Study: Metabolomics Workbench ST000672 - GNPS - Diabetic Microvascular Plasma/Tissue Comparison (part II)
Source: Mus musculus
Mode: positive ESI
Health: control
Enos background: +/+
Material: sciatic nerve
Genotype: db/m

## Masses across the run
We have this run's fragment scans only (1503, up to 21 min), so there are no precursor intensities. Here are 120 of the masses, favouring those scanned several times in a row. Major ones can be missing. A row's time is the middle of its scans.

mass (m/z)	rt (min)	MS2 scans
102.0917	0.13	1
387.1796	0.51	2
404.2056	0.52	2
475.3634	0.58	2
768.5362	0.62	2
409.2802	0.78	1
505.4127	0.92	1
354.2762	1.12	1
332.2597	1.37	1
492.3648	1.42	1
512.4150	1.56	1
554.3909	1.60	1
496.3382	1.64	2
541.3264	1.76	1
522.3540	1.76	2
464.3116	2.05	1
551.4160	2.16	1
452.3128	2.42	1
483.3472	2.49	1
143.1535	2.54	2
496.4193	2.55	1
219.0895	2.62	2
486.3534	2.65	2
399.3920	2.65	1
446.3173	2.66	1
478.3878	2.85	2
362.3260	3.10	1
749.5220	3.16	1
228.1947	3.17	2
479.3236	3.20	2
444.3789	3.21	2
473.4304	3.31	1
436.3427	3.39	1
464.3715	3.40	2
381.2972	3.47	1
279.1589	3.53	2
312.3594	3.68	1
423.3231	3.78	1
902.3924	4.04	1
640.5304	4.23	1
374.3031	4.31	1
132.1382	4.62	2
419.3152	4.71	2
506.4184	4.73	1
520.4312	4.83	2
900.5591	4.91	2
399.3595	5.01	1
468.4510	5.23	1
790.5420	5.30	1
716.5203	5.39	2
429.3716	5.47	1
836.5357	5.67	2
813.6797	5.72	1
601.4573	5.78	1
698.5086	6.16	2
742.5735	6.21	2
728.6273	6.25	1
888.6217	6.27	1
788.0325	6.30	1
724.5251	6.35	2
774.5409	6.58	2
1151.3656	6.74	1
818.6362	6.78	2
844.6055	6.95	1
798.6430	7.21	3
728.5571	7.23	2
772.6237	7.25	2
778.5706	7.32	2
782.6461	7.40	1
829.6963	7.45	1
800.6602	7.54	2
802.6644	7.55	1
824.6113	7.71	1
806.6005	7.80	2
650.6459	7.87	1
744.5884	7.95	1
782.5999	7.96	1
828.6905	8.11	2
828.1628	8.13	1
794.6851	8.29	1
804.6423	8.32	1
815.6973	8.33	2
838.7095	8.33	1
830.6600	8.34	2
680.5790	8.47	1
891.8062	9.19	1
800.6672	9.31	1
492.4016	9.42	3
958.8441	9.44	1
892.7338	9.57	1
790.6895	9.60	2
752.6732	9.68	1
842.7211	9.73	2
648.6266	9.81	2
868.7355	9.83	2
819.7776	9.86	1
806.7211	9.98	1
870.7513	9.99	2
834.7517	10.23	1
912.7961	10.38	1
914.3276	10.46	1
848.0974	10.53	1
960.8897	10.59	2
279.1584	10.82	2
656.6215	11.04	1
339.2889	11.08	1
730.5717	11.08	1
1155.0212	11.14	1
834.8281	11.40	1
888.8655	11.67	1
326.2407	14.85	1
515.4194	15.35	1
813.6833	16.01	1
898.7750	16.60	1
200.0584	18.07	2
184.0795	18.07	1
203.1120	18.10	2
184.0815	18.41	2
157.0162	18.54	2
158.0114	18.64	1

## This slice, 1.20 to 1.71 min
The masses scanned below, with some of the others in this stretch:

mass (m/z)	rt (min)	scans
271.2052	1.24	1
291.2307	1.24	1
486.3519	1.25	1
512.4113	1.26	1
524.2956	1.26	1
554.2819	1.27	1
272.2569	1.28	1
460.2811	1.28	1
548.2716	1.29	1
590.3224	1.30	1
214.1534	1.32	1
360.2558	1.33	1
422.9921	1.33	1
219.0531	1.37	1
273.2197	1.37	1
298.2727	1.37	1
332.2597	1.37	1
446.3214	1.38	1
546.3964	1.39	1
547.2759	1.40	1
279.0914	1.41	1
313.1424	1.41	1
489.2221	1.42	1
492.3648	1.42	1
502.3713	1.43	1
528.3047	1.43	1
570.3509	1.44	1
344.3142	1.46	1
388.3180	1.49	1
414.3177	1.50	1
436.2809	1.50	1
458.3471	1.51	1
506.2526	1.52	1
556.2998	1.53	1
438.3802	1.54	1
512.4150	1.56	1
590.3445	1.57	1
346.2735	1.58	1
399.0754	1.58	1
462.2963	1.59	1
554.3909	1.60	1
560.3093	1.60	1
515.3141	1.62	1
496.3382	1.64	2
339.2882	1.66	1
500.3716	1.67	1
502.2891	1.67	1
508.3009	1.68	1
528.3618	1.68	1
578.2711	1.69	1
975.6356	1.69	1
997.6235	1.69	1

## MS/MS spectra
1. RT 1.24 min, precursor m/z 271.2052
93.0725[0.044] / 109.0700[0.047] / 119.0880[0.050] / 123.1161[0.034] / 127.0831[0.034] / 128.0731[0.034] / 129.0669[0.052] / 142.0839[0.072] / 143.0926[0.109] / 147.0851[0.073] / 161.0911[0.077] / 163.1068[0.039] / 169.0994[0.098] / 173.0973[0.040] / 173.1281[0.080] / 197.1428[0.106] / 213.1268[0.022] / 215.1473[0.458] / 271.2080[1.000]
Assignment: By mass alone: 123.1161 C9H15+. No confident formula. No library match.

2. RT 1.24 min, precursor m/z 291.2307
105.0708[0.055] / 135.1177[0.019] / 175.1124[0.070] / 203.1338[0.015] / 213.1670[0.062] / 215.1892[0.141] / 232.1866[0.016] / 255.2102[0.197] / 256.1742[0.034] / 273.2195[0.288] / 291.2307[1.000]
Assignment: Composition C19H31O2+; not identified further. (p = 1.00).
Annotated peaks:
105.0708 C8H9+
135.1177 C10H15+
175.1124 C12H15O+
255.2102 C19H27+ (loss of 2 H2O)
273.2195 C19H29O+ (loss of H2O)
291.2307 C19H31O2+ precursor
Candidates for C19H30O2 [M+H]+, with the chance of each:
11% 3-Hydroxyandrostan-16-one, CC12CCC3C(CCC4CC(O)CCC43C)C1CC(=O)C2
9% Dihydrotestosterone, CC12CCC3C(CCC4CC(=O)CCC43C)C1CCC2O
7% CC12CC3CCC4CC(O)CCC4(C)C3CC1CCC2=O
4% Androsterone, CC12CCC3C(CCC4CC(O)CCC43C)C1CCC2=O
69% something else

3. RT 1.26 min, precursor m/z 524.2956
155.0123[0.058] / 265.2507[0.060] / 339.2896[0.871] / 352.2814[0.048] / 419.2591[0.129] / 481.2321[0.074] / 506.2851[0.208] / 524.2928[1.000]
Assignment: Mass differences fit H2O to 506.2851. Formula candidates: C29H43NNaO6+, score 0.47. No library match.

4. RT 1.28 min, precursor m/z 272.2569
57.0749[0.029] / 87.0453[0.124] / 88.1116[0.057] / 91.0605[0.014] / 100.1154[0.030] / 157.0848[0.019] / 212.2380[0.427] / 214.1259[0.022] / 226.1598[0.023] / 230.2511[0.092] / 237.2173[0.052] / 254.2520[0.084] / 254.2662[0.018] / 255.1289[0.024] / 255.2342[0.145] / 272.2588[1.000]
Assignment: Tentative composition C16H34NO2+. A better scan would help confirm this.

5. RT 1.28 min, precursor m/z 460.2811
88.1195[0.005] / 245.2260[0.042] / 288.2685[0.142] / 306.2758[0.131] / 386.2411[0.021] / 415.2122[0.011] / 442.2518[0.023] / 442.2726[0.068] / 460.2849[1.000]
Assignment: Mass differences fit H2O to 442.2726. Formula candidates: C25H38N3O5+, score 0.10. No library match.

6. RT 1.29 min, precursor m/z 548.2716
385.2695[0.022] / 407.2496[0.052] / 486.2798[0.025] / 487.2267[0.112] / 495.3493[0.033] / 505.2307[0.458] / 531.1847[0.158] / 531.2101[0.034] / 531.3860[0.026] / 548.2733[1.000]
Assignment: Probably LPE 22:6, C27H44NO7P, as [M+Na]+. Another ion of the same compound would help confirm this. (p = 0.81).
Annotated peaks:
505.2307 C25H39NaO7P+ (loss of C2H5N)
548.2733 C27H44NNaO7P+ precursor

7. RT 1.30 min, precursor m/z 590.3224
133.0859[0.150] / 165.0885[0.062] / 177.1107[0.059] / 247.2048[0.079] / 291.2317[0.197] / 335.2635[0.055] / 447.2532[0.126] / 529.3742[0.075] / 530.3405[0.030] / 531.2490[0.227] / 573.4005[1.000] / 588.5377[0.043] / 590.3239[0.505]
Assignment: Tentative composition C30H50NNaO7P+. A better scan would help confirm this.

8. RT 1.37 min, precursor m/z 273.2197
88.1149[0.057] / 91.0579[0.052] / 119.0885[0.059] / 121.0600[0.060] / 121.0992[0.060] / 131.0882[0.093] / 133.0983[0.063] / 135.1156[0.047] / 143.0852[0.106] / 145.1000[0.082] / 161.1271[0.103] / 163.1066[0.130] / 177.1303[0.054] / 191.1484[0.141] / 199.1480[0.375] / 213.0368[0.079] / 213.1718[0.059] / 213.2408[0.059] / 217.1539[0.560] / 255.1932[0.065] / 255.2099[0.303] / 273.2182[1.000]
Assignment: Mass differences fit H2O to 255.2099. By mass alone: 143.0852 C11H11+. No confident formula. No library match.

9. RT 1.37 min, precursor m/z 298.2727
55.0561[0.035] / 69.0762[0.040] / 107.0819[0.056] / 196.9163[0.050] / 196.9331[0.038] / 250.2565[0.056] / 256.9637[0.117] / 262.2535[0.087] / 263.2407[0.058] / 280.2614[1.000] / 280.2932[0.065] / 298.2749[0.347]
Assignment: Composition C18H36NO2+; not identified further. A better scan would help confirm this.

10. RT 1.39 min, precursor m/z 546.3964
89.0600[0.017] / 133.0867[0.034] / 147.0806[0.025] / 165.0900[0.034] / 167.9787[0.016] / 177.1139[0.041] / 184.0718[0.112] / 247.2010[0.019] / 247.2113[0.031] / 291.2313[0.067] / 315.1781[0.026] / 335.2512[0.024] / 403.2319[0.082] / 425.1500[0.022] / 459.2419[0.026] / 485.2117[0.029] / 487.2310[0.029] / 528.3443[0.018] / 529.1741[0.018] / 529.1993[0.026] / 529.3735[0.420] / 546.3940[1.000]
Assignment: Mass differences fit NH3 to 529.3735. By mass alone: 133.0867 C6H13O3+. No confident formula. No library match.

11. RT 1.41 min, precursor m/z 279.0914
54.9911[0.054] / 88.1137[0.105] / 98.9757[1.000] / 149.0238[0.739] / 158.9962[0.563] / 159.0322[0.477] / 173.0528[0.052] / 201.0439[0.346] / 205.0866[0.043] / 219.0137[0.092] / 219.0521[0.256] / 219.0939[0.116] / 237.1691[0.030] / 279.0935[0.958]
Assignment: Reads as metal adduct ion. (p = 0.56)

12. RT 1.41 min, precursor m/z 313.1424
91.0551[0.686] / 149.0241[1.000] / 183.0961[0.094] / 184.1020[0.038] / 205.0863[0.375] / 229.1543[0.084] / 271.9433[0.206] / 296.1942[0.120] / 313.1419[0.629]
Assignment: [M+H]+ of C19H20O4; probably Benzyl butyl phthalate, CCCCOC(=O)c1ccccc1C(=O)OCc1ccccc1 or a near isomer. (p = 0.79).
Annotated peaks:
91.0551 C7H7+
149.0241 C8H5O3+
205.0863 C12H13O3+
313.1419 C19H21O4+ precursor
Candidates for C19H20O4 [M+H]+, with the chance of each:
44% Benzyl butyl phthalate, CCCCOC(=O)c1ccccc1C(=O)OCc1ccccc1
56% something else

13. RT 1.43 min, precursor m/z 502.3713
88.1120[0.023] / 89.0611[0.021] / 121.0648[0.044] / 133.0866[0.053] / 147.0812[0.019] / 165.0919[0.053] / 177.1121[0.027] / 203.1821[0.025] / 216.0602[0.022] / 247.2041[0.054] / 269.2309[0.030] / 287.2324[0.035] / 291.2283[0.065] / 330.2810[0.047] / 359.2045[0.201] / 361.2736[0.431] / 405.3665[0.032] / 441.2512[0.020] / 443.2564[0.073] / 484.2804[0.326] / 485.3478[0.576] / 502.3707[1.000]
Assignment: Tentatively CCCCCCCCCc1ccc(OCCOCCOCCOCCOCCOCCO)cc1 or a related isomer (C27H48O7, [M+NH4]+).

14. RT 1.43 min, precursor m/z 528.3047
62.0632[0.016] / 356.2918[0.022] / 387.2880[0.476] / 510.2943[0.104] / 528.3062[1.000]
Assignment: Fragments are those of a lysophosphatidylethanolamine. Mass fits LPE 22:5, C27H46NO7P, as [M+H]+.
Annotated peaks:
387.2880 C25H39O3+
528.3062 C27H47NO7P+ precursor

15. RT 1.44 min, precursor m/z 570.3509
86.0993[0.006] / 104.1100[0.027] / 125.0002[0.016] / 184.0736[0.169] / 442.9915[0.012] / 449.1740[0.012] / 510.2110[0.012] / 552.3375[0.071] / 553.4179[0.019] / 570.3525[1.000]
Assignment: C30H53NO7P+; most likely C30H52NO7P as [M+H]+. No structure assigned. A better scan would help confirm this. (p = 0.75).
Annotated peaks:
125.0002 C2H6O4P+
184.0736 C5H15NO4P+
570.3525 C30H53NO7P+ precursor

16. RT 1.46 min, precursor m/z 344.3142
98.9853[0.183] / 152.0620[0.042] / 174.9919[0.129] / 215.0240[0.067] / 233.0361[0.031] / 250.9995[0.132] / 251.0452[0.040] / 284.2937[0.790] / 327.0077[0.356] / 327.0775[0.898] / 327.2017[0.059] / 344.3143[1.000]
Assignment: C20H42NO3+; most likely C20H41NO3 as [M+H]+. No structure assigned.

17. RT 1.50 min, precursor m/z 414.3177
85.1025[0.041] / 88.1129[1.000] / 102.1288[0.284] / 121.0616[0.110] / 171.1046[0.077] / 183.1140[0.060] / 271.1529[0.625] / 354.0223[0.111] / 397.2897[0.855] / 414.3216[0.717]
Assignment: Composition C23H44NO5+; not identified further. (p = 0.99).
Annotated peaks:
271.1529 C14H23O5+
414.3216 C23H44NO5+ precursor

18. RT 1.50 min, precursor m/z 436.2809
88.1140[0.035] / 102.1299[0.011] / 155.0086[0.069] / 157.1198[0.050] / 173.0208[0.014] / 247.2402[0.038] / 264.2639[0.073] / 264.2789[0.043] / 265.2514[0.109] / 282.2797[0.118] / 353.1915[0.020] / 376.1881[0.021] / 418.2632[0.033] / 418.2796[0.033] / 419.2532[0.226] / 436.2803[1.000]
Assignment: Tentative composition C21H43NO6P+. A better scan would help confirm this. (p = 0.90).
Annotated peaks:
173.0208 C3H10O6P+
265.2514 C18H33O+
282.2797 C18H36NO+
419.2532 C21H40O6P+ (loss of NH3)
436.2803 C21H43NO6P+ precursor

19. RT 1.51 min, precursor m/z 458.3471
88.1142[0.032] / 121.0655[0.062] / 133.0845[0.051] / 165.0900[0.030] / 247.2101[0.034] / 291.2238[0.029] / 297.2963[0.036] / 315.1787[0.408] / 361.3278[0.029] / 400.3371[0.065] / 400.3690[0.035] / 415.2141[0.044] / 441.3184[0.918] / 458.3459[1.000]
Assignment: C25H48NO6+; most likely C25H44O6 as [M+NH4]+. No structure assigned. (p = 0.97).
Annotated peaks:
121.0655 C8H9O+
315.1787 C16H27O6+
441.3184 C25H45O6+ (loss of NH3)
458.3459 C25H48NO6+ precursor
Candidates for C25H44O6 [M+NH4]+, with the chance of each:
50% CCCCCCC(C)(C)c1ccc(OCCOCCOCCOCCOCCO)cc1
6% CCCCCCCCCc1ccc(OCCOCCOCCOCCOCCO)cc1
4% CCC(C)CCC(CC)c1ccc(OCCOCCOCCOCCOCCO)cc1
4% CCCCCC(C)(CC)c1ccc(OCCOCCOCCOCCOCCO)cc1
36% something else

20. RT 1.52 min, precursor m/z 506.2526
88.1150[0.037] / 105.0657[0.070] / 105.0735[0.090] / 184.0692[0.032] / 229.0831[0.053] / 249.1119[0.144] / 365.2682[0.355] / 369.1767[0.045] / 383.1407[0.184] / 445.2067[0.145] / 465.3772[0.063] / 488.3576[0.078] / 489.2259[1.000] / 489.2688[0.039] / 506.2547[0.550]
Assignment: Mass differences fit NH3 to 489.2259. By mass alone: 105.0657 C3H9N2O2+. No confident formula. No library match.

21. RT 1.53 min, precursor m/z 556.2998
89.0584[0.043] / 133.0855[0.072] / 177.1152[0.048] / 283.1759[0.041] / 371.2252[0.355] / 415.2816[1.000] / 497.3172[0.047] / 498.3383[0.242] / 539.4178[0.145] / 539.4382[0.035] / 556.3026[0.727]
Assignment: Tentative composition C28H47NO8P+.

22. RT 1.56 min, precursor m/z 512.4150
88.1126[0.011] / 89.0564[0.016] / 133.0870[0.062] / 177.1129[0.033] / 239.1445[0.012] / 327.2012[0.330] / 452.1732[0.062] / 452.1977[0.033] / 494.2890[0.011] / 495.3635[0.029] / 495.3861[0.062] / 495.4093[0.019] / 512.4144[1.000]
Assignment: Tentative composition C26H58NO8+. A better scan would help confirm this. (p = 0.67).
Annotated peaks:
177.1129 C8H17O4+
327.2012 C14H31O8+
495.3861 C26H55O8+ (loss of NH3)
512.4144 C26H58NO8+ precursor
Candidates for C26H54O8 [M+NH4]+, with the chance of each:
41% Dodecylheptaglycol, CCCCCCCCCCCCOCCOCCOCCOCCOCCOCCOCCO
59% something else

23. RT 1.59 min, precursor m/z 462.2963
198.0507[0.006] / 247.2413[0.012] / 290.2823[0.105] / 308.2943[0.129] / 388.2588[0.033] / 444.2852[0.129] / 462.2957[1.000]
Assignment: Tentatively the lipid LPE O-18:3 (C23H44NO6P, [M+H]+). Another ion of the same compound would help confirm this. (p = 0.53).
Annotated peaks:
247.2413 C18H31+
290.2823 C20H36N+
308.2943 C20H38NO+
388.2588 C20H39NO4P+ (loss of C3H6O2)
444.2852 C23H43NO5P+ (loss of H2O)
462.2957 C23H45NO6P+ precursor

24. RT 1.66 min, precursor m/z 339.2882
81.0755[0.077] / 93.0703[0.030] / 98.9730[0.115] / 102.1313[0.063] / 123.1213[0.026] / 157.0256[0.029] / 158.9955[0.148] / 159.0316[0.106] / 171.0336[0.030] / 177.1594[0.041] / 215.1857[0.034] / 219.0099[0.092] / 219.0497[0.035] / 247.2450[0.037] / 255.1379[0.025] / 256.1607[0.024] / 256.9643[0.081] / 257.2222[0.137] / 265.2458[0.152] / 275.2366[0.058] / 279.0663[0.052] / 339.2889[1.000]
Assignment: Tentative composition C21H39O3+.

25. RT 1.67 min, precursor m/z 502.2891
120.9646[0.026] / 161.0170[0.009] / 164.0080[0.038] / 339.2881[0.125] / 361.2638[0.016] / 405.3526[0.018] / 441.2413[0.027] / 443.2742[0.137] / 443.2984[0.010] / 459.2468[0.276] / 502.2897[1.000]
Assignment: Level 3: C23H46NO7P | [M+Na]+ | LPE 18:1 or isomer. Double-bond position and branching are not determined.
Annotated peaks:
164.0080 C2H8NNaO4P+
459.2468 C21H41NaO7P+ (loss of C2H5N)
502.2897 C23H46NNaO7P+ precursor

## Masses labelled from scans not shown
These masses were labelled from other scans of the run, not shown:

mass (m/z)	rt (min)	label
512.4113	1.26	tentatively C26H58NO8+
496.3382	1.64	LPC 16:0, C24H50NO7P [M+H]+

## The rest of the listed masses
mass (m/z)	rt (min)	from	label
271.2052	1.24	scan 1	unlabelled
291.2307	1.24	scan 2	C19H31O2+
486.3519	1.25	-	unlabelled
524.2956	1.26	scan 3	unlabelled
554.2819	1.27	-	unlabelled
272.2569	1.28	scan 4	tentatively C16H34NO2+
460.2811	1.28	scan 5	unlabelled
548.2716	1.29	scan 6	likely LPE 22:6, C27H44NO7P [M+Na]+
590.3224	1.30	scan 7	tentatively C30H50NNaO7P+
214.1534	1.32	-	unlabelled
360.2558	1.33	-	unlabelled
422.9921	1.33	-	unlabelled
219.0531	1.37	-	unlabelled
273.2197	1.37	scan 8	unlabelled
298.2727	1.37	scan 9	probably C18H36NO2+
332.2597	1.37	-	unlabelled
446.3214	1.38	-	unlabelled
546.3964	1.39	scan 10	unlabelled
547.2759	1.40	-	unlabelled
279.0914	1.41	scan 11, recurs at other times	probably a metal adduct ion (perhaps background, or a peak's tail)
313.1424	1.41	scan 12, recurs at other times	likely Benzyl butyl phthalate or an isomer, C19H20O4 [M+H]+, usually a lab contaminant (perhaps background, or a peak's tail)
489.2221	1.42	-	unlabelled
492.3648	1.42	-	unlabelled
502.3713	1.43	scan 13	tentatively CCCCCCCCCc1ccc(OCCOCCOCCOCCOCCOCCO)cc1 or an isomer, C27H48O7 [M+NH4]+, usually a lab contaminant
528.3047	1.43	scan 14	LPE 22:5, C27H46NO7P [M+H]+
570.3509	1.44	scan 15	probably C30H52NO7P [M+H]+
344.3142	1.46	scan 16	probably C20H41NO3 [M+H]+
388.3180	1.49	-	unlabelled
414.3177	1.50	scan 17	C23H44NO5+
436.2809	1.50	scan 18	tentatively C21H43NO6P+
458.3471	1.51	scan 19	probably C25H44O6 [M+NH4]+
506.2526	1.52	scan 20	unlabelled
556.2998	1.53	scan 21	tentatively C28H47NO8P+
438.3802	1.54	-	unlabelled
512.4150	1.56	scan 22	tentatively C26H58NO8+
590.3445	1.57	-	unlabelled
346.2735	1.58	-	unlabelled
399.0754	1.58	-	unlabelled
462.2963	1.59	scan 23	tentatively LPE O-18:3, C23H44NO6P [M+H]+
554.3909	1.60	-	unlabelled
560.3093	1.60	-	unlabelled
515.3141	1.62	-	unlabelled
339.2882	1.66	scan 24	tentatively C21H39O3+
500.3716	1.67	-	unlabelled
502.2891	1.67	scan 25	tentatively LPE 18:1 or an isomer, C23H46NO7P [M+Na]+
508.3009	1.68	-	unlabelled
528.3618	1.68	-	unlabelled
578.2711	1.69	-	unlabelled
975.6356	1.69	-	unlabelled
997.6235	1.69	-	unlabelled